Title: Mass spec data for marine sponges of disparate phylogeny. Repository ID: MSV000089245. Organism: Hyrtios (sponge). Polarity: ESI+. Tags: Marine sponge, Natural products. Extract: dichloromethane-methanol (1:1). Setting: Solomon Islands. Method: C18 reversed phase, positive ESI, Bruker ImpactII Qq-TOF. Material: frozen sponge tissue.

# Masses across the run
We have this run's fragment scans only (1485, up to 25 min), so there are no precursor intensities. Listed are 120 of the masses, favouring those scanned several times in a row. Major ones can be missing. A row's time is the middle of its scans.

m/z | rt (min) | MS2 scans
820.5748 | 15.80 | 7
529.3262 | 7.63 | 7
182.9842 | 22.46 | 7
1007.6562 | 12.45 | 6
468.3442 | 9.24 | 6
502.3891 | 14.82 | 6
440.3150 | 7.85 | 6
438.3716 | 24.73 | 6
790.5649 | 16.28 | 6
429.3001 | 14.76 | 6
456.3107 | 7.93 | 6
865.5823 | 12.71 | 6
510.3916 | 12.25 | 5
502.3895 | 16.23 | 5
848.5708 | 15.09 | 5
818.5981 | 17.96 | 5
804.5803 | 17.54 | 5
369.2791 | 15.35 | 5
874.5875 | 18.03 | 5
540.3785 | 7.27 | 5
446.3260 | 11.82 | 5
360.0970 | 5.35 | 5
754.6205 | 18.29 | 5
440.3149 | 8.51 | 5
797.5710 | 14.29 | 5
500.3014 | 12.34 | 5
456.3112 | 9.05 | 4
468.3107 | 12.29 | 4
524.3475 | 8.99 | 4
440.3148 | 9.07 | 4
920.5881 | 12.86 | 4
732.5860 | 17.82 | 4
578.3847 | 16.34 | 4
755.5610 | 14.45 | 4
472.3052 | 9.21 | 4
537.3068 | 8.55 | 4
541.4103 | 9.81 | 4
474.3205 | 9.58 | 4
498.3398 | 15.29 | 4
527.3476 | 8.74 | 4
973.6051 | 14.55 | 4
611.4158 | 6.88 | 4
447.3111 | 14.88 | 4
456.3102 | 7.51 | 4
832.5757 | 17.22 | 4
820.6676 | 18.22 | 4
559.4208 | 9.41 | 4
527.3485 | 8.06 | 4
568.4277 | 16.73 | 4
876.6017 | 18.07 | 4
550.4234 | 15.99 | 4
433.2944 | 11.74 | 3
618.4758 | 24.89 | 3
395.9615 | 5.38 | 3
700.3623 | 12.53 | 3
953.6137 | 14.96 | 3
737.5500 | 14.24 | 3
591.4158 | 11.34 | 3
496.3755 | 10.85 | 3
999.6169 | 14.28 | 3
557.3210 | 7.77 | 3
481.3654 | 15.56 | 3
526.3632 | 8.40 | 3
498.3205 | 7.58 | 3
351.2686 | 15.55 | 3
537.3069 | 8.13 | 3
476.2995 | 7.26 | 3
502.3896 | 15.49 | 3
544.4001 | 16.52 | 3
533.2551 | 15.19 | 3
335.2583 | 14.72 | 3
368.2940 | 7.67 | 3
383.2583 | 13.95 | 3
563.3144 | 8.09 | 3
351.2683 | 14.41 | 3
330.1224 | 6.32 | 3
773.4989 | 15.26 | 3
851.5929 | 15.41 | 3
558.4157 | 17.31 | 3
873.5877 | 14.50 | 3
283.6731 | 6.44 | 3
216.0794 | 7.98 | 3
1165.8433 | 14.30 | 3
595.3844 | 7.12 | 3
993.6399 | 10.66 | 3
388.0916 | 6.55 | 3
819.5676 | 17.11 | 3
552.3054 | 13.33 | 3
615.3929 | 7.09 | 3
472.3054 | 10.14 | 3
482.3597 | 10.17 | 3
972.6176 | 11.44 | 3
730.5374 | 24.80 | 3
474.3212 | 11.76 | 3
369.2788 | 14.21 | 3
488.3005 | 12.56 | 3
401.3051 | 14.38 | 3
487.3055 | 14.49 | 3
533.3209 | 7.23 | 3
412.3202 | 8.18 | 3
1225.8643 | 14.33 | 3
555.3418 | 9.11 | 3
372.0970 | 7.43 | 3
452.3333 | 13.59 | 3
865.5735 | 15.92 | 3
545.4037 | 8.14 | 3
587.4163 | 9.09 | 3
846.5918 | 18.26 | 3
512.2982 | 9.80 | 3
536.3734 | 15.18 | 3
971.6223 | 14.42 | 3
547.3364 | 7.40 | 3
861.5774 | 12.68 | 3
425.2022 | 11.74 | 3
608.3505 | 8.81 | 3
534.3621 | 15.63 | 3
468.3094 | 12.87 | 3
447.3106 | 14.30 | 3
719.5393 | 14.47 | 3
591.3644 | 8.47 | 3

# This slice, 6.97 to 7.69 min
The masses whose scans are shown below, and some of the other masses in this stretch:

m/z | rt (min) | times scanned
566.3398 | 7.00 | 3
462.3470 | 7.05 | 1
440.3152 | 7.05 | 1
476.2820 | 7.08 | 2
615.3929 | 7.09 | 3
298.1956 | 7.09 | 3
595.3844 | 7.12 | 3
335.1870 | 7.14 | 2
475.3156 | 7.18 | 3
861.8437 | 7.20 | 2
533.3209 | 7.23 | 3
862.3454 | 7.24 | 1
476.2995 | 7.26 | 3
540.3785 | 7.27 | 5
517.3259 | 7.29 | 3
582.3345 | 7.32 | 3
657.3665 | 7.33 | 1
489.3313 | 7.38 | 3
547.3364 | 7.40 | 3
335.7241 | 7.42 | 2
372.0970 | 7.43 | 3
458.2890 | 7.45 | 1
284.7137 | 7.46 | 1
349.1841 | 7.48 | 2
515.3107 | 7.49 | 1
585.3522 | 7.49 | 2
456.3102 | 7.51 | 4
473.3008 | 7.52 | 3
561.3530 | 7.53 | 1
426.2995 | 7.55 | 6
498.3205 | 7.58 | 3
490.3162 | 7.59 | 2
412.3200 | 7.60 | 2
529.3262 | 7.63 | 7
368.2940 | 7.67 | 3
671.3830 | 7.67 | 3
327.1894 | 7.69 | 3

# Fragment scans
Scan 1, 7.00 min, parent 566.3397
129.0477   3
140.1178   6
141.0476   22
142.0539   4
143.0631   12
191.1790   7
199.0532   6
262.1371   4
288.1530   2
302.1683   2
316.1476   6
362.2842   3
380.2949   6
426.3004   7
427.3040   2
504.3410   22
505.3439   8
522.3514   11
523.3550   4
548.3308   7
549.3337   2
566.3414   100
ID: Mass differences fit H2O to 548.3308, CO2 to 522.3514. Formula: undetermined. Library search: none.

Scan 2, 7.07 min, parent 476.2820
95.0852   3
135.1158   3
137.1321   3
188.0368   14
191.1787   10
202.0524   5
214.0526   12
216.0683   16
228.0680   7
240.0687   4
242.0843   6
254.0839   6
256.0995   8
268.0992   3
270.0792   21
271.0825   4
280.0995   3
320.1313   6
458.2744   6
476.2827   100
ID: Candidate ion formulas, none certain: C27H42NO4S+ 0.83. Assuming C27H42NO4S+: assigned ions: 458.2744 C27H40NO3S+, 320.1313 C17H22NO3S+, 280.0995 C14H18NO3S+, 270.0792 C12H16NO4S+, 268.0992 C13H18NO3S+, 256.0995 C12H18NO3S+, 254.0839 C12H16NO3S+, 242.0843 C11H16NO3S+, 240.0687 C11H14NO3S+, 228.0680 C10H14NO3S+, 216.0683 C9H14NO3S+, 214.0526 C9H12NO3S+, 202.0524 C8H12NO3S+, 188.0368 C7H10NO3S+, 137.1321 C10H17+, 135.1158 C10H15+, 95.0852 C7H11+. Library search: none.

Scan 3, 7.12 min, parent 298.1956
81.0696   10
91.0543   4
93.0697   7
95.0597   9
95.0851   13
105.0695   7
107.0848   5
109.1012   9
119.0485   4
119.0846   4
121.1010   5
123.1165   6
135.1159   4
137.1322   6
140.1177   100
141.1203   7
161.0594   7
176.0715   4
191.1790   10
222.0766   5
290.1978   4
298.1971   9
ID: Fragments with one fitting formula: 137.1322 C10H17+, 123.1165 C9H15+, 109.1012 C8H13+, 105.0695 C8H9+, 95.0851 C7H11+, 93.0697 C7H9+, 81.0696 C6H9+. Formula: undetermined. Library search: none.

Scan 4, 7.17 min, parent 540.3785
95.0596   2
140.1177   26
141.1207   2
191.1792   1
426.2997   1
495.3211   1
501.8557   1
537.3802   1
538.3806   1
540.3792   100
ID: Candidate ion formulas, none certain: C32H50N3O4+ 0.10. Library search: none.

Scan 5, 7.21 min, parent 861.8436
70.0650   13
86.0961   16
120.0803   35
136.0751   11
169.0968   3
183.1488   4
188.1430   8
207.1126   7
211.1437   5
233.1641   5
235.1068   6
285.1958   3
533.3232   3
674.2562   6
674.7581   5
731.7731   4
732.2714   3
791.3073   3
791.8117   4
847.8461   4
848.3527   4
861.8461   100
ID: Fragments with one fitting formula: 120.0803 C8H10N+, 86.0961 C5H12N+, 70.0650 C4H8N+. Possible markers: 120.0803 (phenylalanine immonium), 86.0961 (leucine or isoleucine immonium), 70.0650 (proline immonium). Formula: undetermined. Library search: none.

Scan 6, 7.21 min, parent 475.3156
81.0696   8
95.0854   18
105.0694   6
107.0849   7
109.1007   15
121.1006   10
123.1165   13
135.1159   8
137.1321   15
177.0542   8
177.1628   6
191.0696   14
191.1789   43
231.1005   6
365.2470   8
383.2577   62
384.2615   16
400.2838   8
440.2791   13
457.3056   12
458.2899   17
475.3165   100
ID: Tentative composition C27H43N2O5+. (p = 0.75).
Peak formulas, by exact mass: 81.0696 C6H9+; 95.0854 C7H11+; 105.0694 C8H9+; 107.0849 C8H11+; 109.1007 C8H13+; 121.1006 C9H13+; 123.1165 C9H15+; 135.1159 C10H15+; 137.1321 C10H17+; 177.0542 C10H9O3+; 177.1628 C13H21+; 191.0696 C11H11O3+; 231.1005 C14H15O3+; 365.2470 C25H33O2+; 383.2577 C25H35O3+ loss of C2H8N2O2; 400.2838 C25H38NO3+ loss of C2H5NO2; 440.2791 C27H38NO4+ loss of H2O + NH3; 457.3056 C27H41N2O4+ loss of H2O; 458.2899 C27H40NO5+ loss of NH3; 475.3165 precursor

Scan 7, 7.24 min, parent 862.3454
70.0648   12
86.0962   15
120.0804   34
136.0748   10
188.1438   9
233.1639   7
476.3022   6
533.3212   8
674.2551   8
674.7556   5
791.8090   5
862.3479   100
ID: Fragments with one fitting formula: 120.0804 C8H10N+, 86.0962 C5H12N+, 70.0648 C4H8N+. Possible markers: 120.0804 (phenylalanine immonium), 86.0962 (leucine or isoleucine immonium), 70.0648 (proline immonium). Formula: undetermined. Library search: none.

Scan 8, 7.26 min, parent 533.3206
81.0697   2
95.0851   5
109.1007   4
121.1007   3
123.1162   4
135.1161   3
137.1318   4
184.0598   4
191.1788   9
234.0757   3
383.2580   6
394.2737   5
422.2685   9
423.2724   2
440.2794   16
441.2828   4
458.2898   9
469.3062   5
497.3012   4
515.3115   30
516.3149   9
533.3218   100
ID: Likely formula C29H44N2O7 ([M+H]+, ion C29H45N2O7+). (p = 0.76).
Peak formulas, by exact mass: 81.0697 C6H9+; 95.0851 C7H11+; 109.1007 C8H13+; 121.1007 C9H13+; 123.1162 C9H15+; 135.1161 C10H15+; 137.1318 C10H17+; 184.0598 C8H10NO4+; 234.0757 C12H12NO4+; 383.2580 C25H35O3+; 394.2737 C26H36NO2+; 422.2685 C27H36NO3+; 440.2794 C27H38NO4+ loss of C2H7NO3; 458.2898 C27H40NO5+ loss of C2H5NO2; 469.3062 C28H41N2O4+ loss of CH2O2 + H2O; 497.3012 C29H41N2O5+ loss of 2 H2O; 515.3115 C29H43N2O6+ loss of H2O; 533.3218 precursor

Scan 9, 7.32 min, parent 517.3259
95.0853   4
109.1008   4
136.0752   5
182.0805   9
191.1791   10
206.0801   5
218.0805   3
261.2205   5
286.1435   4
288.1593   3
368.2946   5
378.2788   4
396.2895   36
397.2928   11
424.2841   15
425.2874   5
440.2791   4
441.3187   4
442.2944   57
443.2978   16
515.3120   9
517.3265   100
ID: Tentative composition C29H45N2O6+. Another ion of the same compound would help confirm this. (p = 0.87).
Peak formulas, by exact mass: 95.0853 C7H11+; 109.1008 C8H13+; 136.0752 C8H10NO+; 182.0805 C9H12NO3+; 206.0801 C11H12NO3+; 218.0805 C12H12NO3+; 261.2205 C18H29O+; 286.1435 C17H20NO3+; 288.1593 C17H22NO3+; 368.2946 C25H38NO+; 378.2788 C26H36NO+; 396.2895 C26H38NO2+; 424.2841 C27H38NO3+ loss of C2H7NO3; 440.2791 C27H38NO4+ loss of C2H7NO2; 442.2944 C27H40NO4+ loss of C2H5NO2; 517.3265 precursor

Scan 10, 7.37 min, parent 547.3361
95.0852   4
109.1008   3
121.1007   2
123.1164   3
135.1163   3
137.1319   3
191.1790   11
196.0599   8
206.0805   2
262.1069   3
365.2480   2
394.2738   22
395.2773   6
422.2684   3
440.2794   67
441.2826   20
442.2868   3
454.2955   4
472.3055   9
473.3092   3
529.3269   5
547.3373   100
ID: Likely formula C30H46N2O7 ([M+H]+, ion C30H47N2O7+). (p = 0.84).
Peak formulas, by exact mass: 95.0852 C7H11+; 109.1008 C8H13+; 137.1319 C10H17+; 196.0599 C9H10NO4+; 262.1069 C14H16NO4+; 394.2738 C26H36NO2+; 422.2684 C27H36NO3+; 440.2794 C27H38NO4+; 454.2955 C28H40NO4+ loss of C2H7NO3; 472.3055 C28H42NO5+ loss of C2H5NO2; 529.3269 C30H45N2O6+ loss of H2O; 547.3373 precursor

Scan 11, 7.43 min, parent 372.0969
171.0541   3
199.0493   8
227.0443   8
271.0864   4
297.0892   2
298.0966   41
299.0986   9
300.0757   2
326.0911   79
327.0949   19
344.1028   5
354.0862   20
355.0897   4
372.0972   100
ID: Tentatively O=C(O)c1cc2c([nH]c3ccc(O)cc32)c(C(=O)c2c[nH]c3ccccc23)n1 or a related isomer (C21H13N3O4, [M+H]+). (p = 0.52).
Candidates for C21H13N3O4 [M+H]+, with the chance of each: O=C(O)c1cc2c([nH]c3ccc(O)cc32)c(C(=O)c2c[nH]c3ccccc23)n1: 0.36; something else: 0.64
Peak formulas, by exact mass: 171.0541 C10H7N2O+; 199.0493 C11H7N2O2+; 227.0443 C12H7N2O3+; 271.0864 C18H11N2O+; 298.0966 C19H12N3O+ loss of C2H2O3; 326.0911 C20H12N3O2+ loss of CH2O2; 344.1028 C20H14N3O3+ loss of CO; 354.0862 C21H12N3O3+ loss of H2O; 372.0972 precursor

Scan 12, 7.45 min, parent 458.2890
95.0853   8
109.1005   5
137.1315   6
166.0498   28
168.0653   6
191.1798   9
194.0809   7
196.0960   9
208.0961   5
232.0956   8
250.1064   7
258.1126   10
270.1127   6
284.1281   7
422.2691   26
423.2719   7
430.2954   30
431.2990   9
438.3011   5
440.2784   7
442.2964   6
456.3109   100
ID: Tentative composition C27H40NO5+.

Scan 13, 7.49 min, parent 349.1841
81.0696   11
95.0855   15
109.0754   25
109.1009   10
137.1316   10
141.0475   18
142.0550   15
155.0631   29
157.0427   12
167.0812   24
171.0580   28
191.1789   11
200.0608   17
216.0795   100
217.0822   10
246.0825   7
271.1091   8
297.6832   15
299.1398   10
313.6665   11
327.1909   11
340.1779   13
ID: Fragments with one fitting formula: 109.1009 C8H13+, 95.0855 C7H11+, 81.0696 C6H9+. Formula: undetermined. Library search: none.

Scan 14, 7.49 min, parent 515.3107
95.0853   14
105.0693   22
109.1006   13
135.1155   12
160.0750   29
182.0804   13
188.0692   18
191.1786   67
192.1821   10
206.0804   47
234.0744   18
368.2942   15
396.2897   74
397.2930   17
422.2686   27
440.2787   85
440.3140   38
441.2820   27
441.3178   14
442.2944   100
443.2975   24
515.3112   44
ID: Mass differences fit C2H5NO2 to 440.2787. Fragments with one fitting formula: 109.1006 C8H13+, 105.0693 C8H9+, 95.0853 C7H11+. Formula: undetermined. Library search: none.

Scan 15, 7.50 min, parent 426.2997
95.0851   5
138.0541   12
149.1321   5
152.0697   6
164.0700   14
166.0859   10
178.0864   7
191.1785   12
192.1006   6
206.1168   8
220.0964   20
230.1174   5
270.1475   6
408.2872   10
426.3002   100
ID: Likely formula C27H39NO3 ([M+H]+, ion C27H40NO3+). (p = 0.79).
Peak formulas, by exact mass: 95.0851 C7H11+; 138.0541 C7H8NO2+; 149.1321 C11H17+; 152.0697 C8H10NO2+; 164.0700 C9H10NO2+; 166.0859 C9H12NO2+; 178.0864 C10H12NO2+; 192.1006 C11H14NO2+; 206.1168 C12H16NO2+; 220.0964 C12H14NO3+; 230.1174 C14H16NO2+; 270.1475 C17H20NO2+; 408.2872 C27H38NO2+ loss of H2O; 426.3002 precursor

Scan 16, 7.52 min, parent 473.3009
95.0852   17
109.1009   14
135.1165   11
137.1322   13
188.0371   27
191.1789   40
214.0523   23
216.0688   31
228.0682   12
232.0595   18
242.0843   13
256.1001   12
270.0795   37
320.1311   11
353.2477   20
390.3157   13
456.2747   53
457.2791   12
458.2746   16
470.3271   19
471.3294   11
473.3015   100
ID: Mass differences fit NH3 to 456.2747. Fragments with one fitting formula: 137.1322 C10H17+, 135.1165 C10H15+, 109.1009 C8H13+, 95.0852 C7H11+. Formula: undetermined. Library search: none.

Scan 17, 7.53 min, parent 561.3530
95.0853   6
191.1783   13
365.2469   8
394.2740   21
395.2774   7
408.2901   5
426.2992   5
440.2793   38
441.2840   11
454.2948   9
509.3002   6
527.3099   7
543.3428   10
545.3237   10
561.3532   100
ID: Mass differences fit H2O to 543.3428. Candidate ion formulas, none certain: C31H49N2O7+ 0.55. The first would be C31H48N2O7 as [M+H]+. Assuming C31H49N2O7+: fragments: 545.3237 C30H45N2O7+, 543.3428 C31H47N2O6+, 527.3099 C30H43N2O6+, 509.3002 C30H41N2O5+, 454.2948 C28H40NO4+, 440.2793 C27H38NO4+, 426.2992 C27H40NO3+, 408.2901 C27H38NO2+, 394.2740 C26H36NO2+, 365.2469 C25H33O2+, 95.0853 C7H11+. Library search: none.

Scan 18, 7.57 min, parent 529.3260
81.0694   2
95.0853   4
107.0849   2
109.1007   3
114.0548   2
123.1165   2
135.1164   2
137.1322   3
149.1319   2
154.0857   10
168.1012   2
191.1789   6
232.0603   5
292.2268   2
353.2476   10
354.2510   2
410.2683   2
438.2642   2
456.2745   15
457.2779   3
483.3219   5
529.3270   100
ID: Likely formula C30H44N2O6 ([M+H]+, ion C30H45N2O6+). (p = 0.93).
Peak formulas, by exact mass: 81.0694 C6H9+; 95.0853 C7H11+; 107.0849 C8H11+; 109.1007 C8H13+; 114.0548 C5H8NO2+; 123.1165 C9H15+; 135.1164 C10H15+; 137.1322 C10H17+; 149.1319 C11H17+; 154.0857 C8H12NO2+; 168.1012 C9H14NO2+; 232.0603 C12H10NO4+; 292.2268 C18H30NO2+; 353.2476 C24H33O2+; 410.2683 C26H36NO3+; 438.2642 C27H36NO4+ loss of C3H9NO2; 456.2745 C27H38NO5+ loss of C3H7NO; 483.3219 C29H43N2O4+ loss of CH2O2; 529.3270 precursor

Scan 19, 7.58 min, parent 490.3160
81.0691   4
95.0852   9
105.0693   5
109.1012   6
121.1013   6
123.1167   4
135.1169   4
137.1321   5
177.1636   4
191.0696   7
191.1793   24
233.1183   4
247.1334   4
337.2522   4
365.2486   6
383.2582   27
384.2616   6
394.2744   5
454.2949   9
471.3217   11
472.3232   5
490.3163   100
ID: Mass differences fit 2 H2O to 454.2949. Fragments with one fitting formula: 137.1321 C10H17+, 135.1169 C10H15+, 123.1167 C9H15+, 121.1013 C9H13+, 109.1012 C8H13+, 105.0693 C8H9+, 95.0852 C7H11+. Formula: undetermined. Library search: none.

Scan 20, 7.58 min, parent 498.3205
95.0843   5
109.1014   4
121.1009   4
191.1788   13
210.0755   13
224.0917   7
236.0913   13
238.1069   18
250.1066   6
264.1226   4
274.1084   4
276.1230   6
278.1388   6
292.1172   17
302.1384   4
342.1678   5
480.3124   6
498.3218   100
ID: Tentative composition C30H44NO5+. (p = 0.67).
Peak formulas, by exact mass: 95.0843 C7H11+; 109.1014 C8H13+; 121.1009 C9H13+; 210.0755 C10H12NO4+; 224.0917 C11H14NO4+; 236.0913 C12H14NO4+; 238.1069 C12H16NO4+; 250.1066 C13H16NO4+; 264.1226 C14H18NO4+; 274.1084 C15H16NO4+; 276.1230 C15H18NO4+; 278.1388 C15H20NO4+; 292.1172 C15H18NO5+; 302.1384 C17H20NO4+; 342.1678 C20H24NO4+; 480.3124 C30H42NO4+ loss of H2O; 498.3218 precursor

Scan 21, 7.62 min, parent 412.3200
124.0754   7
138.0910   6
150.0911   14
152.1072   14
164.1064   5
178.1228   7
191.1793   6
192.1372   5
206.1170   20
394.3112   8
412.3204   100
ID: The ion is C27H42NO2+. (p = 1.00).
Peak formulas, by exact mass: 124.0754 C7H10NO+; 138.0910 C8H12NO+; 150.0911 C9H12NO+; 152.1072 C9H14NO+; 164.1064 C10H14NO+; 178.1228 C11H16NO+; 192.1372 C12H18NO+; 206.1170 C12H16NO2+; 394.3112 C27H40NO+ loss of H2O; 412.3204 precursor

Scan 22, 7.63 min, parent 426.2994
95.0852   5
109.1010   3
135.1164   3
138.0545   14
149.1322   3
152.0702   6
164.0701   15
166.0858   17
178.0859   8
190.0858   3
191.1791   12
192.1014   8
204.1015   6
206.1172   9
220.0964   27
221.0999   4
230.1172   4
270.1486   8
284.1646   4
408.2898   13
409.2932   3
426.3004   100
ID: The ion is C27H40NO3+. (p = 0.99).
Peak formulas, by exact mass: 95.0852 C7H11+; 109.1010 C8H13+; 135.1164 C10H15+; 138.0545 C7H8NO2+; 149.1322 C11H17+; 152.0702 C8H10NO2+; 164.0701 C9H10NO2+; 166.0858 C9H12NO2+; 178.0859 C10H12NO2+; 190.0858 C11H12NO2+; 192.1014 C11H14NO2+; 204.1015 C12H14NO2+; 206.1172 C12H16NO2+; 220.0964 C12H14NO3+; 230.1172 C14H16NO2+; 270.1486 C17H20NO2+; 284.1646 C18H22NO2+; 408.2898 C27H38NO2+ loss of H2O; 426.3004 precursor

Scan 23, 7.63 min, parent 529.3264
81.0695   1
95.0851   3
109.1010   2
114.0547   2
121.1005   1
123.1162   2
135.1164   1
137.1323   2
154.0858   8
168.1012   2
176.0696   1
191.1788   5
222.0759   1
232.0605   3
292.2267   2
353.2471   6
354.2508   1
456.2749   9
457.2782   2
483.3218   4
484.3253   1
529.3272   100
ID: Likely formula C30H44N2O6 ([M+H]+, ion C30H45N2O6+). (p = 0.93).
Peak formulas, by exact mass: 81.0695 C6H9+; 95.0851 C7H11+; 109.1010 C8H13+; 114.0547 C5H8NO2+; 121.1005 C9H13+; 123.1162 C9H15+; 135.1164 C10H15+; 137.1323 C10H17+; 154.0858 C8H12NO2+; 168.1012 C9H14NO2+; 176.0696 C10H10NO2+; 222.0759 C11H12NO4+; 232.0605 C12H10NO4+; 292.2267 C18H30NO2+; 353.2471 C24H33O2+; 456.2749 C27H38NO5+ loss of C3H7NO; 483.3218 C29H43N2O4+ loss of CH2O2; 529.3272 precursor

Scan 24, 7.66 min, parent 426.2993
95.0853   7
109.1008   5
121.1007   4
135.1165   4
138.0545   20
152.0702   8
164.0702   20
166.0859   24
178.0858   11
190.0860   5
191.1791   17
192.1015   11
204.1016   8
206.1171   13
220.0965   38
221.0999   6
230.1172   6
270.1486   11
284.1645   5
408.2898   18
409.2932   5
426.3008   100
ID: The ion is C27H40NO3+. (p = 0.99).
Peak formulas, by exact mass: 95.0853 C7H11+; 109.1008 C8H13+; 121.1007 C9H13+; 135.1165 C10H15+; 138.0545 C7H8NO2+; 152.0702 C8H10NO2+; 164.0702 C9H10NO2+; 166.0859 C9H12NO2+; 178.0858 C10H12NO2+; 190.0860 C11H12NO2+; 192.1015 C11H14NO2+; 204.1016 C12H14NO2+; 206.1171 C12H16NO2+; 220.0965 C12H14NO3+; 230.1172 C14H16NO2+; 270.1486 C17H20NO2+; 284.1645 C18H22NO2+; 408.2898 C27H38NO2+ loss of H2O; 426.3008 precursor

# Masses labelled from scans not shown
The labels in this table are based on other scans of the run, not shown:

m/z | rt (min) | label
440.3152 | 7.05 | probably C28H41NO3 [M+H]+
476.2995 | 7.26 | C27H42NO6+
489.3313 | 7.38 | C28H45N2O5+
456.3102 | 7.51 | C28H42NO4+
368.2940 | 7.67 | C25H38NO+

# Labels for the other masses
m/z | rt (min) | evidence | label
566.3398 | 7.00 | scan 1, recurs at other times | unknown (perhaps background, or a peak's tail)
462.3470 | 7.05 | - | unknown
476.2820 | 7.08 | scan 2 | unknown
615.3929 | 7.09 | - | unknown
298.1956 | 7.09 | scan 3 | unknown
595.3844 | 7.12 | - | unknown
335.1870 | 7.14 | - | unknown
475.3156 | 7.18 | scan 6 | tentatively C27H43N2O5+
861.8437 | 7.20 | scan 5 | unknown
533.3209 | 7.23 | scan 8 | probably C29H44N2O7 [M+H]+
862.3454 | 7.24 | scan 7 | unknown
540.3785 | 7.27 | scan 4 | unknown
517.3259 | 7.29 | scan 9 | tentatively C29H45N2O6+
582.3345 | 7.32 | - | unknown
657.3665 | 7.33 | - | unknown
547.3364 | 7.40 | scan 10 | probably C30H46N2O7 [M+H]+
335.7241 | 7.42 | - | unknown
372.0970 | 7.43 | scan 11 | tentatively O=C(O)c1cc2c([nH]c3ccc(O)cc32)c(C(=O)c2c[nH]c3ccccc23)n1 or an isomer, C21H13N3O4 [M+H]+
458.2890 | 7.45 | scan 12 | tentatively C27H40NO5+
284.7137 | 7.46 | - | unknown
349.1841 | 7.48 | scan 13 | unknown
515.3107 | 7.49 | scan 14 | unknown
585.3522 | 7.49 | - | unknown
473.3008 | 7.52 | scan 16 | unknown
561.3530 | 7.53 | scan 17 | unknown
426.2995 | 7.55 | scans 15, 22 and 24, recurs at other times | probably C27H39NO3 [M+H]+ (perhaps background, or a peak's tail)
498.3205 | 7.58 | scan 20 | tentatively C30H44NO5+
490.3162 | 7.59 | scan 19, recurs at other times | unknown (perhaps background, or a peak's tail)
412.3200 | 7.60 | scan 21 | C27H42NO2+
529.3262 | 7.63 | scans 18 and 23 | probably C30H44N2O6 [M+H]+
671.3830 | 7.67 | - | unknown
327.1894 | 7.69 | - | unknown